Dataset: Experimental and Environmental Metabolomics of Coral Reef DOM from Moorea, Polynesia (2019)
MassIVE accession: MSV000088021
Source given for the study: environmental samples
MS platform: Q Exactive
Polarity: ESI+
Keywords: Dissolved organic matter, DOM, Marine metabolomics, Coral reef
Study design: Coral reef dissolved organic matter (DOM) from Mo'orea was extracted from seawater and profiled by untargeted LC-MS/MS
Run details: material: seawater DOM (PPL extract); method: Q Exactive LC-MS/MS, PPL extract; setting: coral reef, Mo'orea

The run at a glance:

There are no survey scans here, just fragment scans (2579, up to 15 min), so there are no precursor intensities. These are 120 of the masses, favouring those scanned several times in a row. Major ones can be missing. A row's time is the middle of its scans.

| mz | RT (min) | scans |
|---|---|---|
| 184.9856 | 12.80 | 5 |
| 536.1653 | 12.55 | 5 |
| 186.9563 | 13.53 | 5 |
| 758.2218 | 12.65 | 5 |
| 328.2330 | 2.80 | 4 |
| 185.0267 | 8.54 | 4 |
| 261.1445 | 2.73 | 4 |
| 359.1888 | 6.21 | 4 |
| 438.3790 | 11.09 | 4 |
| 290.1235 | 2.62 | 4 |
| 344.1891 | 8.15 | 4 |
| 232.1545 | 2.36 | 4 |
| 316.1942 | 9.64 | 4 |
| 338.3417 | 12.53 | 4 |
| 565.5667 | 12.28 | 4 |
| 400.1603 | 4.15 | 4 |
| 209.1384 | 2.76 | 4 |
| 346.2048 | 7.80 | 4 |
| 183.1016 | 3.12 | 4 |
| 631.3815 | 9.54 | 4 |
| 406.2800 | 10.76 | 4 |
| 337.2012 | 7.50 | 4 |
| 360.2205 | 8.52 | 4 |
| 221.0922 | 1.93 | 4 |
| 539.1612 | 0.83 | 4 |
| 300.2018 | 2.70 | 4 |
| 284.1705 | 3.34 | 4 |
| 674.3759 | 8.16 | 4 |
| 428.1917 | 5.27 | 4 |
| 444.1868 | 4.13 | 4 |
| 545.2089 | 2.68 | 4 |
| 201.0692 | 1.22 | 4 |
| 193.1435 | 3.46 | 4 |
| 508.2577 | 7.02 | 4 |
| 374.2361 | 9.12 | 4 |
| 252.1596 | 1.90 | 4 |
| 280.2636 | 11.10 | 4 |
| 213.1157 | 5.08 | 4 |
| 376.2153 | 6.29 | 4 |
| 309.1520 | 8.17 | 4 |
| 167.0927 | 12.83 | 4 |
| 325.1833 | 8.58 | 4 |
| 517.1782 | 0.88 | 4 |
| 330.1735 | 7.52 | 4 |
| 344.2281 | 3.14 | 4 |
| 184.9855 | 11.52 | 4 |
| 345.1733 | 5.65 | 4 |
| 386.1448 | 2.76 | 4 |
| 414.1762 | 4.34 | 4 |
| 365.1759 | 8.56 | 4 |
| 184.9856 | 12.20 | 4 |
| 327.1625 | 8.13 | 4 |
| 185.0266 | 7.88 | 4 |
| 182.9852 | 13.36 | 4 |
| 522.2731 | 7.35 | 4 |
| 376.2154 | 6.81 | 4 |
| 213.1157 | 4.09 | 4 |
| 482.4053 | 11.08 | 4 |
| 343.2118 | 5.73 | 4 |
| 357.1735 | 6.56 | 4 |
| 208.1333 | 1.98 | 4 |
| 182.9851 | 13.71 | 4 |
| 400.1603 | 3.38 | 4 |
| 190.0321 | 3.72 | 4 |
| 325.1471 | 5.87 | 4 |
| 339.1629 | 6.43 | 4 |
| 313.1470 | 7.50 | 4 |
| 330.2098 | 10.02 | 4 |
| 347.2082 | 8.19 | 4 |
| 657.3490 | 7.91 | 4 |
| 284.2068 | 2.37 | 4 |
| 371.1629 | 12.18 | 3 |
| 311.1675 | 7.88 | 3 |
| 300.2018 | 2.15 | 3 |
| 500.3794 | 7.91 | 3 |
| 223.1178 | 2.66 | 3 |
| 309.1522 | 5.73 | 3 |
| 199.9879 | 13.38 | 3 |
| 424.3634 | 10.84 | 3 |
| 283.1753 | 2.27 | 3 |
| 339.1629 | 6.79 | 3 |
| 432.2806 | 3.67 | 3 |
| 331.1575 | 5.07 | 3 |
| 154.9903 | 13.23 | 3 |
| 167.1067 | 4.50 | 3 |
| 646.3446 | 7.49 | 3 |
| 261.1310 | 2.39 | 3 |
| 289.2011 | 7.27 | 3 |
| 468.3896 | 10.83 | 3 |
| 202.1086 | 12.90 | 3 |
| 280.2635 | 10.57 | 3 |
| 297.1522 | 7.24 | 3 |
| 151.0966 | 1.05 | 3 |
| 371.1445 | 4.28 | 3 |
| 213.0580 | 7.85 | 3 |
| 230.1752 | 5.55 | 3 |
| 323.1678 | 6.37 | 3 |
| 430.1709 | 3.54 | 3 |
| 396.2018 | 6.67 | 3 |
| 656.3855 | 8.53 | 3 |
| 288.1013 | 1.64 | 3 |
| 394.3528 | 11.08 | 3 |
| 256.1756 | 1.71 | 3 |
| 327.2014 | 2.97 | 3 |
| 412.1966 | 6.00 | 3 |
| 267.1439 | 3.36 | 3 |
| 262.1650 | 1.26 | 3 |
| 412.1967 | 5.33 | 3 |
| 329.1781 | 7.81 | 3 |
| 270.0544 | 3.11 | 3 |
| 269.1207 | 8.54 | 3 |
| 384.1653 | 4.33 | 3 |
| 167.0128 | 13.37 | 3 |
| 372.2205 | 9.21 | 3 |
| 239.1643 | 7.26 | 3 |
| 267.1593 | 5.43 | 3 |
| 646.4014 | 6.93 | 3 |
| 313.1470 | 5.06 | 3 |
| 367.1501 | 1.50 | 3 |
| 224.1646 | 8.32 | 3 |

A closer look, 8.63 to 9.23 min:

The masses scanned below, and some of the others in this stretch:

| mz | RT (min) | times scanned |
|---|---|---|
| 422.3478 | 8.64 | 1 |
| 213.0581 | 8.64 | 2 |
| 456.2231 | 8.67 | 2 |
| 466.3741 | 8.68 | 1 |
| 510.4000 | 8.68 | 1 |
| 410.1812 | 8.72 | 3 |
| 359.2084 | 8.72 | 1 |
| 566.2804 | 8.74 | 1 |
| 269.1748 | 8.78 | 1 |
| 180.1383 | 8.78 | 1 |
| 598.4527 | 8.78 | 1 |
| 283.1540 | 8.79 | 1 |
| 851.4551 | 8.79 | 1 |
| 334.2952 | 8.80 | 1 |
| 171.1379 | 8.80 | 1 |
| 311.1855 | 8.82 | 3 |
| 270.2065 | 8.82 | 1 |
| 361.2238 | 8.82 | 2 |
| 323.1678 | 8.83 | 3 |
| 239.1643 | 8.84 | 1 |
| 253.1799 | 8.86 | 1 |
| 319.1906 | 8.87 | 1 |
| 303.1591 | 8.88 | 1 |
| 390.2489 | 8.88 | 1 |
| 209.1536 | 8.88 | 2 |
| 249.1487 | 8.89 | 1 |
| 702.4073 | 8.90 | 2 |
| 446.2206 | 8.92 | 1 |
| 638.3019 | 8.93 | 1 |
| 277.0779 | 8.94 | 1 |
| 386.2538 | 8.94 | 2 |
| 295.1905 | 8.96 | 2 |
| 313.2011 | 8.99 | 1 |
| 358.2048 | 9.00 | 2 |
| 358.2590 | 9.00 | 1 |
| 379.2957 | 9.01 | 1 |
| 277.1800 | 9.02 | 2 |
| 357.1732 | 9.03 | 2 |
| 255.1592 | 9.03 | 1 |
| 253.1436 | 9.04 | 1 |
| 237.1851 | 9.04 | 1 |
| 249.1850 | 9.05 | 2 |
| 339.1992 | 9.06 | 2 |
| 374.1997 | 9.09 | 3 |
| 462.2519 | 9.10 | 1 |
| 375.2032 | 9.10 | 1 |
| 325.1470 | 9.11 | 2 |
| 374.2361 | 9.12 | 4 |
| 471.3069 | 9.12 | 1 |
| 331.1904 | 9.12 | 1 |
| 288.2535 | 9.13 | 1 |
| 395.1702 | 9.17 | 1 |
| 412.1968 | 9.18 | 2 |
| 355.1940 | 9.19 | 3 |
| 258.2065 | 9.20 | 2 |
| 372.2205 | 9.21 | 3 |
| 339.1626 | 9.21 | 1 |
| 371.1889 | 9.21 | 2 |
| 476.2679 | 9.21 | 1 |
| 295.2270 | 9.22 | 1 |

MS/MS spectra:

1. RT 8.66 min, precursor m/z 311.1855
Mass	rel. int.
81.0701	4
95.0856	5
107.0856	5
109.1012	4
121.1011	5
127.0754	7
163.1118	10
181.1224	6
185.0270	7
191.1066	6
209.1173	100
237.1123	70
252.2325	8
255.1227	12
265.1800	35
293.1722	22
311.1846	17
Ion formula C17H27O5+; adduct and structure open. (p = 0.94).
Fragment ions: 81.0701 = C6H9+; 95.0856 = C7H11+; 107.0856 = C8H11+; 109.1012 = C8H13+; 121.1011 = C9H13+; 127.0754 = C7H11O2+; 163.1118 = C11H15O+; 181.1224 = C11H17O2+; 191.1066 = C12H15O2+; 209.1173 = C12H17O3+; 237.1123 = C13H17O4+; 255.1227 = C13H19O5+; 265.1800 = C16H25O3+; 311.1846 = C17H27O5+ precursor

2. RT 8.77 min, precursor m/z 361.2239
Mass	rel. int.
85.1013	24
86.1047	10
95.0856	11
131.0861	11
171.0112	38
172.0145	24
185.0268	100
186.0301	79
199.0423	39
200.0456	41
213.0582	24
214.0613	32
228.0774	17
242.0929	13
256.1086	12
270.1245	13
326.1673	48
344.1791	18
Tentative composition C18H34NO4S+. What was isolated is the M+1 isotope of that ion.

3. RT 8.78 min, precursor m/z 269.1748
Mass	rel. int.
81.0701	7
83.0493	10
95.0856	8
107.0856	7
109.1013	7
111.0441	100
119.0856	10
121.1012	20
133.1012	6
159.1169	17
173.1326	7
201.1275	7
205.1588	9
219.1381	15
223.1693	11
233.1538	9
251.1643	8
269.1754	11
Likely formula C15H24O4 ([M+H]+, ion C15H25O4+). (p = 0.75).
Fragment ions: 81.0701 = C6H9+; 83.0493 = C5H7O+; 95.0856 = C7H11+; 107.0856 = C8H11+; 109.1013 = C8H13+; 111.0441 = C6H7O2+; 119.0856 = C9H11+; 121.1012 = C9H13+; 133.1012 = C10H13+; 159.1169 = C12H15+; 173.1326 = C13H17+; 201.1275 = C14H17O+; 205.1588 = C14H21O+; 219.1381 = C14H19O2+; 223.1693 = C14H23O2+; 233.1538 = C15H21O2+; 251.1643 = C15H23O3+; 269.1754 = C15H25O4+ precursor

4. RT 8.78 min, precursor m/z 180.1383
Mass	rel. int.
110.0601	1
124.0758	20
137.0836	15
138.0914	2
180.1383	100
Ion formula C11H18NO+; adduct and structure open. (p = 1.00).
Fragment ions: 110.0601 = C6H8NO+; 124.0758 = C7H10NO+; 137.0836 = C8H11NO+•; 138.0914 = C8H12NO+; 180.1383 = C11H18NO+ precursor

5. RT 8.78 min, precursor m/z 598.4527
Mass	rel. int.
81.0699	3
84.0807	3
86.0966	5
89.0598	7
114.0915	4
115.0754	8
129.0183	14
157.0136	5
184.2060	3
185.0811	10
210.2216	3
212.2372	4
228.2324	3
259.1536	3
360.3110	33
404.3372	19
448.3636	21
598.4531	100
Ranked ion formulas (unconfirmed): C30H64NO10+ 0.60. If C30H64NO10+: assigned ions: 448.3636 C24H50NO6+, 404.3372 C22H46NO5+, 360.3110 C20H42NO4+, 259.1536 C13H23O5+, 228.2324 C14H30NO+, 212.2372 C14H30N+, 210.2216 C14H28N+, 185.0811 C9H13O4+, 184.2060 C12H26N+, 157.0136 C6H5O5+, 129.0183 C5H5O4+, 115.0754 C6H11O2+, 89.0598 C4H9O2+, 81.0699 C6H9+.

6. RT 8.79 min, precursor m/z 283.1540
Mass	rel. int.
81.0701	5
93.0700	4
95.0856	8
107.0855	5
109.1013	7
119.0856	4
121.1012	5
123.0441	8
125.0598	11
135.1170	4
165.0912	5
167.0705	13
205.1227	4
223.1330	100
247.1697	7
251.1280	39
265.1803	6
Likely formula C15H22O5 ([M+H]+, ion C15H23O5+). (p = 0.93).
Fragment ions: 81.0701 = C6H9+; 93.0700 = C7H9+; 95.0856 = C7H11+; 107.0855 = C8H11+; 109.1013 = C8H13+; 119.0856 = C9H11+; 121.1012 = C9H13+; 123.0441 = C7H7O2+; 125.0598 = C7H9O2+; 135.1170 = C10H15+; 165.0912 = C10H13O2+; 167.0705 = C9H11O3+; 205.1227 = C13H17O2+; 223.1330 = C13H19O3+; 251.1280 = C14H19O4+

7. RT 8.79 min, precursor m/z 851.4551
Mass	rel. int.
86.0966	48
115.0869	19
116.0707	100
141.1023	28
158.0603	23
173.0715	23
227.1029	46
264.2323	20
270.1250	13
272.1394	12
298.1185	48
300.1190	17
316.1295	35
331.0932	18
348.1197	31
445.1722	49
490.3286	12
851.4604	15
Low-mass fragments fit 141.1023 C7H13N2O+, 116.0707 C5H10NO2+, 115.0869 C5H11N2O+, 86.0966 C5H12N+.

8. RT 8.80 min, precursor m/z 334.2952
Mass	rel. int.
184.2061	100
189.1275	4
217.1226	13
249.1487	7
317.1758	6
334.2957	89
Likely formula C18H39NO4 ([M+H]+, ion C18H40NO4+). (p = 0.95).
Fragment ions: 184.2061 = C12H26N+; 334.2957 = C18H40NO4+ precursor
Ranked candidates for C18H39NO4 [M+H]+: 0.14 2-[2-[2-[2-(decylamino)ethoxy]ethoxy]ethoxy]ethanol, CCCCCCCCCCNCCOCCOCCOCCO; 0.86 not listed

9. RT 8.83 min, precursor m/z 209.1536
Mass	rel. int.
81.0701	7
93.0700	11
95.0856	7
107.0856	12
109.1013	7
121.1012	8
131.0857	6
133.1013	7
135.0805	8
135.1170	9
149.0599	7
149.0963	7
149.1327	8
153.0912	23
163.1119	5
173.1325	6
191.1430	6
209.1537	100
Ion formula C13H21O2+; adduct and structure open. (p = 1.00).
Fragment ions: 81.0701 = C6H9+; 93.0700 = C7H9+; 95.0856 = C7H11+; 107.0856 = C8H11+; 109.1013 = C8H13+; 121.1012 = C9H13+; 131.0857 = C10H11+; 133.1013 = C10H13+; 135.0805 = C9H11O+; 135.1170 = C10H15+; 149.0963 = C10H13O+; 149.1327 = C11H17+; 153.0912 = C9H13O2+; 163.1119 = C11H15O+; 173.1325 = C13H17+; 191.1430 = C13H19O+; 209.1537 = C13H21O2+ precursor

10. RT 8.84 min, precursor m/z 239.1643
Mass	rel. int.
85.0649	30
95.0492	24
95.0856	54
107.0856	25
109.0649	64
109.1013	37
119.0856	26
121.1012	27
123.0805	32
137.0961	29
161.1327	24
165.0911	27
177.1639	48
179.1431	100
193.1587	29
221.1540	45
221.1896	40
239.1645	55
Likely formula C14H22O3 ([M+H]+, ion C14H23O3+). (p = 0.72).
Fragment ions: 85.0649 = C5H9O+; 95.0492 = C6H7O+; 95.0856 = C7H11+; 107.0856 = C8H11+; 109.0649 = C7H9O+; 109.1013 = C8H13+; 119.0856 = C9H11+; 121.1012 = C9H13+; 123.0805 = C8H11O+; 137.0961 = C9H13O+; 161.1327 = C12H17+; 165.0911 = C10H13O2+; 177.1639 = C13H21+; 179.1431 = C12H19O+; 193.1587 = C13H21O+; 221.1540 = C14H21O2+; 239.1645 = C14H23O3+ precursor

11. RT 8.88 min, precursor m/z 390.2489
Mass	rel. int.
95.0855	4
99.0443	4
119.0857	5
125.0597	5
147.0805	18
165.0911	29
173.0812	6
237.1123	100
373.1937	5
Tentative composition C19H36NO7+. Another ion of the same compound would help confirm this. Much of the strong signal is not assigned to this ion.

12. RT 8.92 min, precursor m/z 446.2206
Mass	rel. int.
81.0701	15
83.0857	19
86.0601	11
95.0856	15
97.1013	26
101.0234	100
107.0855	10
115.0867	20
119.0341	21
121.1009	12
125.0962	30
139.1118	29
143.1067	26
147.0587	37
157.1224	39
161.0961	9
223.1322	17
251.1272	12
Low-mass fragments fit 157.1224 C9H17O2+, 143.1067 C8H15O2+, 139.1118 C9H15O+, 125.0962 C8H13O+, 121.1009 C9H13+, 119.0341 C4H7O4+, 115.0867 C5H11N2O+, 107.0855 C8H11+, 101.0234 C4H5O3+, 97.1013 C7H13+, 95.0856 C7H11+, 86.0601 C4H8NO+, 83.0857 C6H11+, 81.0701 C6H9+.

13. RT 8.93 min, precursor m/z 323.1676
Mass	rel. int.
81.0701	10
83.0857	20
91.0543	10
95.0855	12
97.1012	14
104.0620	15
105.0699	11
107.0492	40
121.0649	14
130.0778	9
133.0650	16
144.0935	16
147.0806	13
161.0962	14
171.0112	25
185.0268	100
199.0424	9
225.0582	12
Tentative composition C18H27O3S+. Another ion of the same compound would help confirm this. (p = 0.75).
Fragment ions: 81.0701 = C6H9+; 83.0857 = C6H11+; 91.0543 = C7H7+; 95.0855 = C7H11+; 97.1012 = C7H13+; 104.0620 = C8H8+•; 105.0699 = C8H9+; 107.0492 = C7H7O+; 121.0649 = C8H9O+; 133.0650 = C9H9O+; 144.0935 = C11H12+•; 147.0806 = C10H11O+; 161.0962 = C11H13O+; 171.0112 = C7H7O3S+; 185.0268 = C8H9O3S+; 199.0424 = C9H11O3S+; 225.0582 = C11H13O3S+

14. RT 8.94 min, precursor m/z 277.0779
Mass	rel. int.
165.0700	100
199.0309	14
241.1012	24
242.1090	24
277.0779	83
Ion formula C19H14Cl+; adduct and structure open. (p = 0.97). Class: Triphenyl compounds.
Fragment ions: 165.0700 = C13H9+; 199.0309 = C13H8Cl+; 241.1012 = C19H13+; 242.1090 = C19H14+•; 277.0779 = C19H14Cl+ precursor

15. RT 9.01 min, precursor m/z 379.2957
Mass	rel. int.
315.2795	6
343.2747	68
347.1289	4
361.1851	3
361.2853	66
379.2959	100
Likely formula C22H38N2O3 ([M+H]+, ion C22H39N2O3+). (p = 0.84).
Fragment ions: 315.2795 = C21H35N2+; 343.2747 = C22H35N2O+; 361.2853 = C22H37N2O2+; 379.2959 = C22H39N2O3+ precursor
Ranked candidates for C22H38N2O3 [M+H]+: 0.13 O=C(O)C=CC(CCCCCCCCCCCCCCO)Nc1ccc[nH]1 (in silico); 0.09 CCCCCC(O)C=CC1C(O)CC2C=C(CCNCC(=O)N(C)C)CC21; 0.08 CCCCCC(O)C=CC1C(O)CC2N=C(CCCCC(=O)N(C)C)CC21; 0.70 not listed

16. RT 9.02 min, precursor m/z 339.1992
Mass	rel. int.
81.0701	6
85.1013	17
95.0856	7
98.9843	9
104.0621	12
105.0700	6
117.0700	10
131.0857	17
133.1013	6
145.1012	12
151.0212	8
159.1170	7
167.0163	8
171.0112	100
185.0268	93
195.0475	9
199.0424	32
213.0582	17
Ranked ion formulas (unconfirmed): C19H31O3S+ 0.83. If C19H31O3S+: fragments: 213.0582 C10H13O3S+, 199.0424 C9H11O3S+, 195.0475 C10H11O2S+, 185.0268 C8H9O3S+, 171.0112 C7H7O3S+, 167.0163 C8H7O2S+, 159.1170 C12H15+, 151.0212 C8H7OS+, 145.1012 C11H13+, 133.1013 C10H13+, 131.0857 C10H11+, 117.0700 C9H9+, 105.0700 C8H9+, 95.0856 C7H11+, 85.1013 C6H13+, 81.0701 C6H9+.

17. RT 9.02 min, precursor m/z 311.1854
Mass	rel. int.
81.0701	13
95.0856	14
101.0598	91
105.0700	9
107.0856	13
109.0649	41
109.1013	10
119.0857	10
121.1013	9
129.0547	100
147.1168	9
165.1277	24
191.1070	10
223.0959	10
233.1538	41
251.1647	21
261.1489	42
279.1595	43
Ion formula C17H27O5+; adduct and structure open. (p = 0.91).
Fragment ions: 81.0701 = C6H9+; 95.0856 = C7H11+; 101.0598 = C5H9O2+; 105.0700 = C8H9+; 107.0856 = C8H11+; 109.0649 = C7H9O+; 109.1013 = C8H13+; 119.0857 = C9H11+; 121.1013 = C9H13+; 129.0547 = C6H9O3+; 147.1168 = C11H15+; 165.1277 = C11H17O+; 191.1070 = C12H15O2+; 223.0959 = C12H15O4+; 233.1538 = C15H21O2+; 251.1647 = C15H23O3+; 261.1489 = C16H21O3+; 279.1595 = C16H23O4+

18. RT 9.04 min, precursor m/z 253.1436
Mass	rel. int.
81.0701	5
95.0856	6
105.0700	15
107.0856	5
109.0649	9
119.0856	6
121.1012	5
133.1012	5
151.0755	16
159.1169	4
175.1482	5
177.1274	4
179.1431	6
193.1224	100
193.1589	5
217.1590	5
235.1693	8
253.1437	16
Likely formula C14H20O4 ([M+H]+, ion C14H21O4+). (p = 0.73).
Fragment ions: 81.0701 = C6H9+; 95.0856 = C7H11+; 105.0700 = C8H9+; 107.0856 = C8H11+; 109.0649 = C7H9O+; 119.0856 = C9H11+; 121.1012 = C9H13+; 133.1012 = C10H13+; 151.0755 = C9H11O2+; 159.1169 = C12H15+; 175.1482 = C13H19+; 177.1274 = C12H17O+; 179.1431 = C12H19O+; 193.1224 = C12H17O2+; 253.1437 = C14H21O4+ precursor

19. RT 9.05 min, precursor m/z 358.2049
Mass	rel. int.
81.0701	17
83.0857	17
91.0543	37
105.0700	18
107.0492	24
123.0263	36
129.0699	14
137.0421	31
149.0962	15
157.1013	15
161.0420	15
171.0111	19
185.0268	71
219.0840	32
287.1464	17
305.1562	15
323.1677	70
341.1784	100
Tentative composition C18H32NO4S+. Another ion of the same compound would help confirm this. (p = 0.73).
Fragment ions: 81.0701 = C6H9+; 83.0857 = C6H11+; 91.0543 = C7H7+; 105.0700 = C8H9+; 107.0492 = C7H7O+; 123.0263 = C7H7S+; 129.0699 = C10H9+; 137.0421 = C8H9S+; 149.0962 = C10H13O+; 157.1013 = C12H13+; 161.0420 = C10H9S+; 171.0111 = C7H7O3S+; 185.0268 = C8H9O3S+; 287.1464 = C18H23OS+; 323.1677 = C18H27O3S+; 341.1784 = C18H29O4S+

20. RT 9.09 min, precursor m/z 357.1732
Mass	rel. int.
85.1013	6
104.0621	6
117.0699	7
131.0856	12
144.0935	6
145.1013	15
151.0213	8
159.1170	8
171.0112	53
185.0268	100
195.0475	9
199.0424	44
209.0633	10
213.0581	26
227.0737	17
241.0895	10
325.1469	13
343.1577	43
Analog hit: 10phiC10SPC | O=C(O)CCCCCCCCCc1ccc(S(=O)(=O)O)cc1 | [M+H]+ | delta +28.0313 | +C2H4. Ion C18H29O5S+, neutral C18H28O5S. Treat the relationship as a lead only.
Fragment ions: 85.1013 = C6H13+; 117.0699 = C9H9+; 131.0856 = C10H11+; 145.1013 = C11H13+; 151.0213 = C8H7OS+; 159.1170 = C12H15+; 171.0112 = C7H7O3S+; 185.0268 = C8H9O3S+; 195.0475 = C10H11O2S+; 199.0424 = C9H11O3S+; 209.0633 = C11H13O2S+; 213.0581 = C10H13O3S+; 227.0737 = C11H15O3S+; 241.0895 = C12H17O3S+

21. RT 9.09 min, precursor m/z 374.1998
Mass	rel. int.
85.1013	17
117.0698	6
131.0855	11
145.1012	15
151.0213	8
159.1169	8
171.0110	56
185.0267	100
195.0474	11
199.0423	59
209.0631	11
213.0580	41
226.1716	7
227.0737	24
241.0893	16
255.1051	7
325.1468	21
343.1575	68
Elutes with scan 20, and together they fit one molecule, C18H28O5S, as [M+H]+ there and [M+NH4]+ here. The ion is then C18H32NO5S+.
Fragment ions: 85.1013 = C6H13+; 117.0698 = C9H9+; 131.0855 = C10H11+; 145.1012 = C11H13+; 151.0213 = C8H7OS+; 159.1169 = C12H15+; 171.0110 = C7H7O3S+; 185.0267 = C8H9O3S+; 195.0474 = C10H11O2S+; 199.0423 = C9H11O3S+; 213.0580 = C10H13O3S+; 227.0737 = C11H15O3S+; 241.0893 = C12H17O3S+; 255.1051 = C13H19O3S+; 325.1468 = C17H25O4S+; 343.1575 = C17H27O5S+

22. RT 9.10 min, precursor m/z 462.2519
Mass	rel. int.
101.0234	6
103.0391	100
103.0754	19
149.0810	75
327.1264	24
Ranked ion formulas (unconfirmed): C22H40NO7S+ 0.36. Low-mass fragments fit 149.0810 C6H13O4+, 103.0754 C5H11O2+, 103.0391 C4H7O3+, 101.0234 C4H5O3+.

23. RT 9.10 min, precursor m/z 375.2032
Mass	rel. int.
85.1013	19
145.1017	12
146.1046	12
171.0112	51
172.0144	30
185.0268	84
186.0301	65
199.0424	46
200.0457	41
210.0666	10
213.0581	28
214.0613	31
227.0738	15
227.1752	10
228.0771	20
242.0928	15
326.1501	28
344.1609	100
Ion formula C18H32NO5S+; adduct and structure open. What was isolated is the M+1 isotope of that ion.

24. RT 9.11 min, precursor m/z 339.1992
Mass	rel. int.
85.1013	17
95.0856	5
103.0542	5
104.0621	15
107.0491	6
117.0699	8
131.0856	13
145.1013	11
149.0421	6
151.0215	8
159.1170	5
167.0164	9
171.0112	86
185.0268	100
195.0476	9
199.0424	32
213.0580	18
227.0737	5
Ion formula C19H31O3S+; adduct and structure open. Another ion of the same compound would help confirm this. (p = 0.95).
Fragment ions: 85.1013 = C6H13+; 95.0856 = C7H11+; 103.0542 = C8H7+; 104.0621 = C8H8+•; 107.0491 = C7H7O+; 117.0699 = C9H9+; 131.0856 = C10H11+; 145.1013 = C11H13+; 149.0421 = C9H9S+; 151.0215 = C8H7OS+; 159.1170 = C12H15+; 167.0164 = C8H7O2S+; 171.0112 = C7H7O3S+; 185.0268 = C8H9O3S+; 195.0476 = C10H11O2S+; 199.0424 = C9H11O3S+; 213.0580 = C10H13O3S+; 227.0737 = C11H15O3S+

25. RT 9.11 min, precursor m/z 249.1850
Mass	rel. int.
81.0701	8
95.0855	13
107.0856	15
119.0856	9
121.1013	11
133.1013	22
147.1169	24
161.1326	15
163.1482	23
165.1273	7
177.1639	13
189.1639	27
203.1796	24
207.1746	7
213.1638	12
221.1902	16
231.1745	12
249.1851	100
Ion formula C16H25O2+; adduct and structure open. (p = 1.00).
Fragment ions: 81.0701 = C6H9+; 95.0855 = C7H11+; 107.0856 = C8H11+; 119.0856 = C9H11+; 121.1013 = C9H13+; 133.1013 = C10H13+; 147.1169 = C11H15+; 161.1326 = C12H17+; 163.1482 = C12H19+; 165.1273 = C11H17O+; 177.1639 = C13H21+; 189.1639 = C14H21+; 203.1796 = C15H23+; 207.1746 = C14H23O+; 213.1638 = C16H21+; 221.1902 = C15H25O+; 231.1745 = C16H23O+; 249.1851 = C16H25O2+ precursor

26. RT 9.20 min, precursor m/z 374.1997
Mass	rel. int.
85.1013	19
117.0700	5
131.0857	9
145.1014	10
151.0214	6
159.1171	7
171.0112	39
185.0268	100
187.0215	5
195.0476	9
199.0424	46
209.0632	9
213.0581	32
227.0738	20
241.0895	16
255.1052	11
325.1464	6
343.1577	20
Comes out with scan 20, and together they fit one molecule, C18H28O5S, as [M+H]+ there and [M+NH4]+ here. The ion is then C18H32NO5S+.
Fragment ions: 85.1013 = C6H13+; 117.0700 = C9H9+; 131.0857 = C10H11+; 145.1014 = C11H13+; 151.0214 = C8H7OS+; 159.1171 = C12H15+; 171.0112 = C7H7O3S+; 185.0268 = C8H9O3S+; 187.0215 = C11H7OS+; 195.0476 = C10H11O2S+; 199.0424 = C9H11O3S+; 213.0581 = C10H13O3S+; 227.0738 = C11H15O3S+; 241.0895 = C12H17O3S+; 255.1052 = C13H19O3S+; 325.1464 = C17H25O4S+; 343.1577 = C17H27O5S+

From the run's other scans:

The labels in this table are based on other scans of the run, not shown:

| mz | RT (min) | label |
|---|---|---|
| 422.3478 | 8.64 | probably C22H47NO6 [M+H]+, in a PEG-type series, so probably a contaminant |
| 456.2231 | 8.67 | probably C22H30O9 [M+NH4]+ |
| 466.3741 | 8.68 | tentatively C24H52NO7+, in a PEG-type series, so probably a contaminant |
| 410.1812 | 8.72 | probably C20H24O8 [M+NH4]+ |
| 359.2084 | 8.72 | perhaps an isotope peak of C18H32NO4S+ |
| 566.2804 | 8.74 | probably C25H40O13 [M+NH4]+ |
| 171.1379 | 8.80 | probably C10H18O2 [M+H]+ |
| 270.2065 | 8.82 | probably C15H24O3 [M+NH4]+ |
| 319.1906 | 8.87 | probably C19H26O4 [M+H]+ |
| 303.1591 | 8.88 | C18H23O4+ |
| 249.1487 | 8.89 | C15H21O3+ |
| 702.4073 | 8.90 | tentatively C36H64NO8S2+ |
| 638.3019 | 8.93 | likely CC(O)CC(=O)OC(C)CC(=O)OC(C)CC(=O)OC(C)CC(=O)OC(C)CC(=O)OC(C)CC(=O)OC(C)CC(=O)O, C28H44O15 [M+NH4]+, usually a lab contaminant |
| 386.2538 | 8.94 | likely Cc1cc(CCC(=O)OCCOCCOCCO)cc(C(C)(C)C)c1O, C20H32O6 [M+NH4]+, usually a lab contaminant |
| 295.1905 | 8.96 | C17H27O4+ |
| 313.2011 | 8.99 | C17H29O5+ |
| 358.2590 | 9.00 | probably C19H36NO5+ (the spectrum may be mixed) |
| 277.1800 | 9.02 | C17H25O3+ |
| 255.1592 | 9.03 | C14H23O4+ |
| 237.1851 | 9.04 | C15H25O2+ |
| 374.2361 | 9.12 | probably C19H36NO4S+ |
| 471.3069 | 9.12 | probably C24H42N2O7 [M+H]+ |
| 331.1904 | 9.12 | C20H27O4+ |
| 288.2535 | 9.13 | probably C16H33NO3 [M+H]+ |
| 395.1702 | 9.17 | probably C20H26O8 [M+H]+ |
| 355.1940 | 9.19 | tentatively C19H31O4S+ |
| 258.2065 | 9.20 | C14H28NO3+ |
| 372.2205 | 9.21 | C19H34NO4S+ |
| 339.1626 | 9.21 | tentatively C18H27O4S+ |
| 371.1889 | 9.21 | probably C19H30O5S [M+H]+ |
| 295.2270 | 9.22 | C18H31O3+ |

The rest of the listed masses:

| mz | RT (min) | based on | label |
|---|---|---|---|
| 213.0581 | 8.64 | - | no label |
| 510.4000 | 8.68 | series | probably a PEG-type polymer or detergent, in a series 44.026 Da apart in neutral mass |
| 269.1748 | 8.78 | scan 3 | probably C15H24O4 [M+H]+ |
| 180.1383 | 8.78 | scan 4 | C11H18NO+ |
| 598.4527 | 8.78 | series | probably a PEG-type polymer or detergent, in a series 44.026 Da apart in neutral mass |
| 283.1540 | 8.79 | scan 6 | probably C15H22O5 [M+H]+ |
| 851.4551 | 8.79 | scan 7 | no label |
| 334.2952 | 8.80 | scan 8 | probably C18H39NO4 [M+H]+ |
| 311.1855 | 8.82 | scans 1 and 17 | C17H27O5+ |
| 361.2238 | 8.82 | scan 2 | perhaps an isotope peak of C18H34NO4S+ |
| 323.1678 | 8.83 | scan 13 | tentatively C18H27O3S+ |
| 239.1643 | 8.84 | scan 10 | probably C14H22O3 [M+H]+ |
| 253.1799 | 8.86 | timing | probably [M+H]+ of the molecule that gives 270.2065 (C15H24O3) |
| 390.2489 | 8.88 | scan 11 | tentatively C19H36NO7+ (the spectrum may be mixed) |
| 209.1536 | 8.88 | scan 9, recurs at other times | C13H21O2+ (perhaps background, or a peak's tail) |
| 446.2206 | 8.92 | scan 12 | no label |
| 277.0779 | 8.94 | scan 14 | C19H14Cl+ |
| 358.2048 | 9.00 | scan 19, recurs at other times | tentatively C18H32NO4S+ (perhaps background, or a peak's tail) |
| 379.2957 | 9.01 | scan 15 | probably C22H38N2O3 [M+H]+ |
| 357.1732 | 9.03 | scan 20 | probably C18H28O5S [M+H]+ |
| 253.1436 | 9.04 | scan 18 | probably C14H20O4 [M+H]+ |
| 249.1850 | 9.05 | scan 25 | C16H25O2+ |
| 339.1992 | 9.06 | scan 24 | probably C19H31O3S+ |
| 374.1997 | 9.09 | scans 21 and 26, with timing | probably [M+NH4]+ of the molecule that gives 357.1732 (C18H28O5S) |
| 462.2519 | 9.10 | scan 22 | no label |
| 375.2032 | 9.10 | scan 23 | perhaps an isotope peak of C18H32NO5S+ |
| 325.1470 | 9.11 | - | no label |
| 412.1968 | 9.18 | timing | probably [M+NH4]+ of the molecule that gives 395.1702 (C20H26O8) |
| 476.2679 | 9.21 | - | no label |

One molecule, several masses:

- At 8.82 min, 2 masses probably come from one molecule, C15H24O3: 270.2065 [M+NH4]+ and 253.1799 [M+H]+.
- At 9.03 min, 2 masses probably come from one molecule, C18H28O5S: 357.1732 [M+H]+ and 374.1997 [M+NH4]+.
- At 9.17 min, 2 masses probably come from one molecule, C20H26O8: 395.1702 [M+H]+ and 412.1968 [M+NH4]+.